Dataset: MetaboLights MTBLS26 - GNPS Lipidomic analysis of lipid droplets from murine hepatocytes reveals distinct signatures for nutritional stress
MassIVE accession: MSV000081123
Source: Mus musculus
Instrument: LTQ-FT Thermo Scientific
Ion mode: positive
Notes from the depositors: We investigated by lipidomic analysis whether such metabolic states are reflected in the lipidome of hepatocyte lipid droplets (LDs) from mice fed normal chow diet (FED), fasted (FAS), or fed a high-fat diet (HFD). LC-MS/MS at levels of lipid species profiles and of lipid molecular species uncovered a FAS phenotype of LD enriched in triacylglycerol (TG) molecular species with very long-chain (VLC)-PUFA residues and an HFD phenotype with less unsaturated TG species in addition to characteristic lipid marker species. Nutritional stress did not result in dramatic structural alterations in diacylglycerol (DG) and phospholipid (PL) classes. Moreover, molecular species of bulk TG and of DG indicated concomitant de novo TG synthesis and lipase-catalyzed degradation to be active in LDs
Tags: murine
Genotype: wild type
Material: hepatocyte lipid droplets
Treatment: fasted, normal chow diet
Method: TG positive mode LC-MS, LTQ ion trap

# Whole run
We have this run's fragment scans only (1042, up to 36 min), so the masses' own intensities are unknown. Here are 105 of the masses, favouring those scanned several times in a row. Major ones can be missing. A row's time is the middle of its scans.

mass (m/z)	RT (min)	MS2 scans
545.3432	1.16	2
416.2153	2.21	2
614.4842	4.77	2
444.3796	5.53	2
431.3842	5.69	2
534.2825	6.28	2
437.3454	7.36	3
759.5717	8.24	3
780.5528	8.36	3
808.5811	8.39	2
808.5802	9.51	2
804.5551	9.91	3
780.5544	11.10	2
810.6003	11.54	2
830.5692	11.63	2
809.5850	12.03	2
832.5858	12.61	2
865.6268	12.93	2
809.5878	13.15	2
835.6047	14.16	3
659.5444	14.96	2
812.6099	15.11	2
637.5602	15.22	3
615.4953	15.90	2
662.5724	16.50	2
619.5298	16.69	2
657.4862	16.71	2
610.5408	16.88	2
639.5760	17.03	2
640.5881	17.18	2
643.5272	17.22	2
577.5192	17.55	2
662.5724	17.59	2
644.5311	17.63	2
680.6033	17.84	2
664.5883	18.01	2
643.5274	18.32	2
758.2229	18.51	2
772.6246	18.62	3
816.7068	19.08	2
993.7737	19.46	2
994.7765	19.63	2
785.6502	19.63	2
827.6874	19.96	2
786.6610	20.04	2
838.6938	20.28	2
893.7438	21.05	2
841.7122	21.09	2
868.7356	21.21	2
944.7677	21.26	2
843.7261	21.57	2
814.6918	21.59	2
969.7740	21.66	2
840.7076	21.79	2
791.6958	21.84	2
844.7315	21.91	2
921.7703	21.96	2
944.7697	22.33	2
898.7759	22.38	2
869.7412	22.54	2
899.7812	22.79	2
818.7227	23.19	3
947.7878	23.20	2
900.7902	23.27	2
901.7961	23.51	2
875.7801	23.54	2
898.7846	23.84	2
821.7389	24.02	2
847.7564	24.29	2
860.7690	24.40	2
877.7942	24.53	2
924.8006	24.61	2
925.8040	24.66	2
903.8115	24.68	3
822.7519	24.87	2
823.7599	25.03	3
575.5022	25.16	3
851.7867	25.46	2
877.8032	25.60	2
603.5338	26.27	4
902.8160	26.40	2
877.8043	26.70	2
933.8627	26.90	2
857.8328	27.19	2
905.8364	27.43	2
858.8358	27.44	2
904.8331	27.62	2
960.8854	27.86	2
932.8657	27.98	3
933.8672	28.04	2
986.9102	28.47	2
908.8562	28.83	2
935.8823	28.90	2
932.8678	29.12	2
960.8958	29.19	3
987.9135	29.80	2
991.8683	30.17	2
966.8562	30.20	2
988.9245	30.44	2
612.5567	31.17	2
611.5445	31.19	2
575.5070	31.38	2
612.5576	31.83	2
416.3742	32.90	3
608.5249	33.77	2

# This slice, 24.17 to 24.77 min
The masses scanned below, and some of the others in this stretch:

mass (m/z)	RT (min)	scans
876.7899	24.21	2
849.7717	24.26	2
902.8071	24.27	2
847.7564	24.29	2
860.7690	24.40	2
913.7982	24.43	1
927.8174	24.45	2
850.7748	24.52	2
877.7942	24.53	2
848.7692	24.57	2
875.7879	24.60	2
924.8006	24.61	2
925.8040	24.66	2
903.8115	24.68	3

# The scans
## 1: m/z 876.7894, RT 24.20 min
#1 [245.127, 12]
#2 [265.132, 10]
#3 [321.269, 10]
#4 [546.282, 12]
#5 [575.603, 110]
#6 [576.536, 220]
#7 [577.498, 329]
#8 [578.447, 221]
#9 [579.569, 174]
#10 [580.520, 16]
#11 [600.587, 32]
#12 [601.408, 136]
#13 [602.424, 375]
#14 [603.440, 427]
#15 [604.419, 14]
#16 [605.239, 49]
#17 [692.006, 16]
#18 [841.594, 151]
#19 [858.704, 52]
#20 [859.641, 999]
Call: Tentative composition C55H104NO6+. The selected precursor is its M+2 isotope peak.

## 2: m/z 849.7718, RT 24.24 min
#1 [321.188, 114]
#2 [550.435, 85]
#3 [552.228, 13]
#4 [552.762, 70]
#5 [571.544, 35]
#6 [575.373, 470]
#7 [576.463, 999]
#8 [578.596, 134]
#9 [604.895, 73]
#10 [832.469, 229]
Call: Tentative composition C53H102NO6+. The selected precursor is its M+1 isotope peak.

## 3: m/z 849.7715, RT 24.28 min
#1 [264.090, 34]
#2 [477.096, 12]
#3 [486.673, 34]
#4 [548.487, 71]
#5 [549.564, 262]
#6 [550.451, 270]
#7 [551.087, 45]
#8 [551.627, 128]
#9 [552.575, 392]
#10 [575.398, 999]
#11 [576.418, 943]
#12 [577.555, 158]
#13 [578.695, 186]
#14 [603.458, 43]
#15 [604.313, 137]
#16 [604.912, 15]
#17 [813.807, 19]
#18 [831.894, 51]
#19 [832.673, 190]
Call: Tentative composition C53H102NO6+. The selected precursor is its M+1 isotope peak.

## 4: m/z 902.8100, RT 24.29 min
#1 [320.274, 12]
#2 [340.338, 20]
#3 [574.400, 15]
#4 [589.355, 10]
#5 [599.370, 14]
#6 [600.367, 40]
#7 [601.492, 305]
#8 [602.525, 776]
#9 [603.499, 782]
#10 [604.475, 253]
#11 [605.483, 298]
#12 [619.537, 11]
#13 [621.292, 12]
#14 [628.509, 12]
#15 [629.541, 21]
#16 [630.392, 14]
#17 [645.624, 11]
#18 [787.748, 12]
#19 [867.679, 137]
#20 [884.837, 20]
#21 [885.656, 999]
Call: Tentative composition C57H108NO6+. A better scan would help confirm this. Estimated probability 0.72.
Annotated peaks:
- 605.483 C37H65O6+
- 603.499 C38H67O5+

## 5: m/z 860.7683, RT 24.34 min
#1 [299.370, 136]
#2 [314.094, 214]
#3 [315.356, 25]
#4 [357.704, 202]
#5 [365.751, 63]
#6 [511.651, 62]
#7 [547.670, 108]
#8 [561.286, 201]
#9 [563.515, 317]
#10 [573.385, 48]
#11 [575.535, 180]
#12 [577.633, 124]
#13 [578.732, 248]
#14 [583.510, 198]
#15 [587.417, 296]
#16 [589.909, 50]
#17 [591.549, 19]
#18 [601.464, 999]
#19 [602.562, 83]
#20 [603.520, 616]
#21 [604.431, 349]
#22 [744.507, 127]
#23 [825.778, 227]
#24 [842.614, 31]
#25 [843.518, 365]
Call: Tentative composition C54H102NO6+. A better scan would help confirm this. Much of the strong signal is not assigned to this ion.

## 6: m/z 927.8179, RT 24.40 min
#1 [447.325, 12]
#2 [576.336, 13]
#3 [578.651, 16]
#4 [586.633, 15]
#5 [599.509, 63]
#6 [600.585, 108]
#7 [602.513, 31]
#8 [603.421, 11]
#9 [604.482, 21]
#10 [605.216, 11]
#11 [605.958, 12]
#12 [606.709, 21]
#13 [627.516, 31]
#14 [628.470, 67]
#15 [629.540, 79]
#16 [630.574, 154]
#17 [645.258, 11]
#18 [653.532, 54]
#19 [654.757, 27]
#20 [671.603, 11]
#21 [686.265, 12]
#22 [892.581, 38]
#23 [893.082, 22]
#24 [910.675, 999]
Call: Tentative composition C59H108NO6+. The selected precursor is its M+1 isotope peak.

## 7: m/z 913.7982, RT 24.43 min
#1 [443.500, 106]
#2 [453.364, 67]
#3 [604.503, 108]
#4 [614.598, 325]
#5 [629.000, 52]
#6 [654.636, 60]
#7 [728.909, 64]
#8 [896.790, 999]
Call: Tentative composition C57H105N2O6+. Another ion of the same compound would help confirm this. Estimated probability 0.50.
Annotated peaks:
- 654.636 C41H84NO4+

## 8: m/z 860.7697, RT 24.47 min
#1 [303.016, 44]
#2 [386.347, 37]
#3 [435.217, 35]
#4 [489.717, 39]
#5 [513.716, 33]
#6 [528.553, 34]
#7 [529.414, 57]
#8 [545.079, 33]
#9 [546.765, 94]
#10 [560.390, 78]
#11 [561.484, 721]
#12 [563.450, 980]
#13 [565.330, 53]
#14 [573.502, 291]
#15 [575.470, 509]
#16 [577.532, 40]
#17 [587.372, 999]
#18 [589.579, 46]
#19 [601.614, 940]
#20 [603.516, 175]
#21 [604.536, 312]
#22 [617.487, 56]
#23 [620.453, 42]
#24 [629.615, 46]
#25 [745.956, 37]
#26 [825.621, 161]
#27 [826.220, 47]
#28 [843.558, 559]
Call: Tentative composition C54H102NO6+. Estimated probability 0.74. Likely class: Glycerolipids.
Annotated peaks:
- 575.470 C36H63O5+
- 561.484 C36H65O4+

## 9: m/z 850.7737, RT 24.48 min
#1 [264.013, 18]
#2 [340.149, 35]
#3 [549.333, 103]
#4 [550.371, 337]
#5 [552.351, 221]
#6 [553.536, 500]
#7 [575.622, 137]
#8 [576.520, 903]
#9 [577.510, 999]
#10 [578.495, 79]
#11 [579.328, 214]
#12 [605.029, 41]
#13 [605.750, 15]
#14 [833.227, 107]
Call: Tentative composition C53H102NO6+. The selected precursor is its M+2 isotope peak. Estimated probability 0.64.

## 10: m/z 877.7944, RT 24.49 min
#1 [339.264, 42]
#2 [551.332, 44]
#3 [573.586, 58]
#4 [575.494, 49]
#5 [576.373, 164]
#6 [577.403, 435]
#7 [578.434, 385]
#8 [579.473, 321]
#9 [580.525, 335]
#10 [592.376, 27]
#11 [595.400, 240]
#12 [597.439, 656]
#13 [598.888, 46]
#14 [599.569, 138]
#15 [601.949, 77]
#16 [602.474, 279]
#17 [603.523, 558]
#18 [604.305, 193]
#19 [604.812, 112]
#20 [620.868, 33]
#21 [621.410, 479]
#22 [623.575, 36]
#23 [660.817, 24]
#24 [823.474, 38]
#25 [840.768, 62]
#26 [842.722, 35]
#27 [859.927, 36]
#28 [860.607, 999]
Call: Tentative composition C54H105N2O6+. Another ion of the same compound would help confirm this. Much of the strong signal is not assigned to this ion.

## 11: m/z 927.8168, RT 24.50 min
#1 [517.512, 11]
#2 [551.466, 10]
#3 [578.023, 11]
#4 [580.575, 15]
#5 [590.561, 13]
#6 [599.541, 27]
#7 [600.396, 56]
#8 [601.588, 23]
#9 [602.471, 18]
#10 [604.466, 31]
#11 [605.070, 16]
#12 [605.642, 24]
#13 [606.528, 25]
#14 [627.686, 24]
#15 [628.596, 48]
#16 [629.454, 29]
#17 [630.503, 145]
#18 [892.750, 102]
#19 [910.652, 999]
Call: Tentative composition C59H108NO6+. The selected precursor is its M+1 isotope peak.

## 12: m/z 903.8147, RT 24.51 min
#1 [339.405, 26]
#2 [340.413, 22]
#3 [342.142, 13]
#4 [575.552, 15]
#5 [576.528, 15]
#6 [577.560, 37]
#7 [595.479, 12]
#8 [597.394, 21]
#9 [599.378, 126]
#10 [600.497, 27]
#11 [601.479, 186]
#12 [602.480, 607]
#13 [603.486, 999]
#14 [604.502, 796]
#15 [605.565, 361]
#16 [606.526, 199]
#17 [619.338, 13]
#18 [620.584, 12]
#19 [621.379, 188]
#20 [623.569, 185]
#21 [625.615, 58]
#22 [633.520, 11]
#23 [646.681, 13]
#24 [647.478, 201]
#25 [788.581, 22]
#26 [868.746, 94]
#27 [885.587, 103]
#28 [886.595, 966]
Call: Tentative composition C57H108NO6+. The selected precursor is its M+1 isotope peak.

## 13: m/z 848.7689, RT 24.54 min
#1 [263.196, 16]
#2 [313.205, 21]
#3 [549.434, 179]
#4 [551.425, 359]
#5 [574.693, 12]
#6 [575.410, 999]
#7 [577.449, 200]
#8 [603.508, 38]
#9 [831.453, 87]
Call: Tentative composition C53H102NO6+. A better scan would help confirm this. Much of the strong signal is not assigned to this ion.

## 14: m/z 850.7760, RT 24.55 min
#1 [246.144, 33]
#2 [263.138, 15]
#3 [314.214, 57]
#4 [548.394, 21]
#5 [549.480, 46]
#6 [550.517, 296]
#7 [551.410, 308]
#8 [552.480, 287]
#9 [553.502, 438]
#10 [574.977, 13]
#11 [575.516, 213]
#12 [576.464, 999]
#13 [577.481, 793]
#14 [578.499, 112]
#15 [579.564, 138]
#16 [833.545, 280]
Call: Tentative composition C53H102NO6+. The selected precursor is its M+2 isotope peak. Estimated probability 0.56.

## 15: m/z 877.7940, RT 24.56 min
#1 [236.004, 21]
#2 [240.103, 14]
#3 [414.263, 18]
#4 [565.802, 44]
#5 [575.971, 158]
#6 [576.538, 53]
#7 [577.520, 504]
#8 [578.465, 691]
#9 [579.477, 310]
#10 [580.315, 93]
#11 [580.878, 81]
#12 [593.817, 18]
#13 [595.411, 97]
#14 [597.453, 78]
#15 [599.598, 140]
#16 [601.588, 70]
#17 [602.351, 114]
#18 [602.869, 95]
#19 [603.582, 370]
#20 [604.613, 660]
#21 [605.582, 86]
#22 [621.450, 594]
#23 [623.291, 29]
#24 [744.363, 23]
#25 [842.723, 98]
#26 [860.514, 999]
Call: Tentative composition C54H105N2O6+. Another ion of the same compound would help confirm this. Estimated probability 0.62.
Annotated peaks:
- 605.582 C40H77O3+
- 603.582 C39H75N2O2+
- 599.598 C38H79O4+
- 579.477 C34H63N2O5+
- 576.538 C37H70NO3+

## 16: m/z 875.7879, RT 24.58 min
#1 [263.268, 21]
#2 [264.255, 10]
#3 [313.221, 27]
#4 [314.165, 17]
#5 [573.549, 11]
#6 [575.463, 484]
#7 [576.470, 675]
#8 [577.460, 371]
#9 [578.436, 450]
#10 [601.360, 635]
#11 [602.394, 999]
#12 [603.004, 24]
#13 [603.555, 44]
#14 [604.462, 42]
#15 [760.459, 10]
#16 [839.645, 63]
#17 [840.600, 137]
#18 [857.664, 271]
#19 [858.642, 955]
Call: Tentative composition C55H104NO6+. The selected precursor is its M+1 isotope peak.

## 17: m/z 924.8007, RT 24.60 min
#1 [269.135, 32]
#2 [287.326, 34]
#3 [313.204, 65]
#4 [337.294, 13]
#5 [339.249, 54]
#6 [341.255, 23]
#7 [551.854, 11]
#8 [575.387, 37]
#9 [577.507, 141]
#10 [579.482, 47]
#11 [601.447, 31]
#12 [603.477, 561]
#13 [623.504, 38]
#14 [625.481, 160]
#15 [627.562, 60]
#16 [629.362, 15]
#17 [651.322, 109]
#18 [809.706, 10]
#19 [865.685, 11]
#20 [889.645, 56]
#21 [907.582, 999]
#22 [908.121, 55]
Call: Tentative composition C59H106NO6+. Much of the strong signal is not assigned to this ion.

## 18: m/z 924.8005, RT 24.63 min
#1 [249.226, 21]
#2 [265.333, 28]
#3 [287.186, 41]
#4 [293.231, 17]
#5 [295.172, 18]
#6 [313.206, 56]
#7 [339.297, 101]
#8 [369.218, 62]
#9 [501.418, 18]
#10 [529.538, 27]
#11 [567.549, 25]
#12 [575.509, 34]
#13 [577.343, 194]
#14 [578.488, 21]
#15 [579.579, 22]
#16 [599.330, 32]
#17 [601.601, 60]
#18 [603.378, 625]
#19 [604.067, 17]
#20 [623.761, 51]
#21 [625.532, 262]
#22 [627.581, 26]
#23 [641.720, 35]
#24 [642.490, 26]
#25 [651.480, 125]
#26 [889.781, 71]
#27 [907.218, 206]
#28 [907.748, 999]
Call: Tentative composition C59H106NO6+. Much of the strong signal is not assigned to this ion.

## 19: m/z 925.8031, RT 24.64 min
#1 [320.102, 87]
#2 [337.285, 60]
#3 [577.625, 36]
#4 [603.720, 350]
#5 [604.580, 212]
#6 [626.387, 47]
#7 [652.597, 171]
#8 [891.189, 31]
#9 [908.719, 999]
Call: Tentative composition C59H106NO6+. The selected precursor is its M+1 isotope peak.

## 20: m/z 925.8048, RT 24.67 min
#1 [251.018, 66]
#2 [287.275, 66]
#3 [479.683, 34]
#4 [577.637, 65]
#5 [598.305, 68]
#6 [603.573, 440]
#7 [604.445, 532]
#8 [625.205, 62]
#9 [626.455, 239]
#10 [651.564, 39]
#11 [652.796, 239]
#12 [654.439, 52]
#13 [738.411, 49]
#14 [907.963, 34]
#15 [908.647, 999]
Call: Tentative composition C59H106NO6+. The selected precursor is its M+1 isotope peak.

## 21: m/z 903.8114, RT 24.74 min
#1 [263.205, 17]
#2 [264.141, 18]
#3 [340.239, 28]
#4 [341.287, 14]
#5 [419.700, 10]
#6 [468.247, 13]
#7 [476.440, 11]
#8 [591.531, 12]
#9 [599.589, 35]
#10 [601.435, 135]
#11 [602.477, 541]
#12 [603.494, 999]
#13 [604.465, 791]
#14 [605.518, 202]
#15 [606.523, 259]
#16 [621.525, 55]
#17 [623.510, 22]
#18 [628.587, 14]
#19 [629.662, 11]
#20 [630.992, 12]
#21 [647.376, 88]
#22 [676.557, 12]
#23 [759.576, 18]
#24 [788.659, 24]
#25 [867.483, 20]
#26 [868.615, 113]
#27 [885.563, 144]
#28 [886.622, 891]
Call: Tentative composition C57H108NO6+.

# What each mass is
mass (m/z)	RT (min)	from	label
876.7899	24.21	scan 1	perhaps an isotope peak of C55H104NO6+
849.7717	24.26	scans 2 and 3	perhaps an isotope peak of C53H102NO6+
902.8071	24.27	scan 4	tentatively C57H108NO6+
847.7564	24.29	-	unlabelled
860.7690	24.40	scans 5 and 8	tentatively C54H102NO6+ (the spectrum may be mixed)
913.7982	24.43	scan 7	tentatively C57H105N2O6+
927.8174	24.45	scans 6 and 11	perhaps an isotope peak of C59H108NO6+
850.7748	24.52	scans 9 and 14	perhaps an isotope peak of C53H102NO6+
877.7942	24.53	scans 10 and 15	tentatively C54H105N2O6+ (the spectrum may be mixed)
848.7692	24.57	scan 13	tentatively C53H102NO6+ (the spectrum may be mixed)
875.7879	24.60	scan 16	perhaps an isotope peak of C55H104NO6+
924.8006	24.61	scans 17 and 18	tentatively C59H106NO6+ (the spectrum may be mixed)
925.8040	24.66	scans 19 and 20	perhaps an isotope peak of C59H106NO6+
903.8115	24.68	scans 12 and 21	perhaps an isotope peak of C57H108NO6+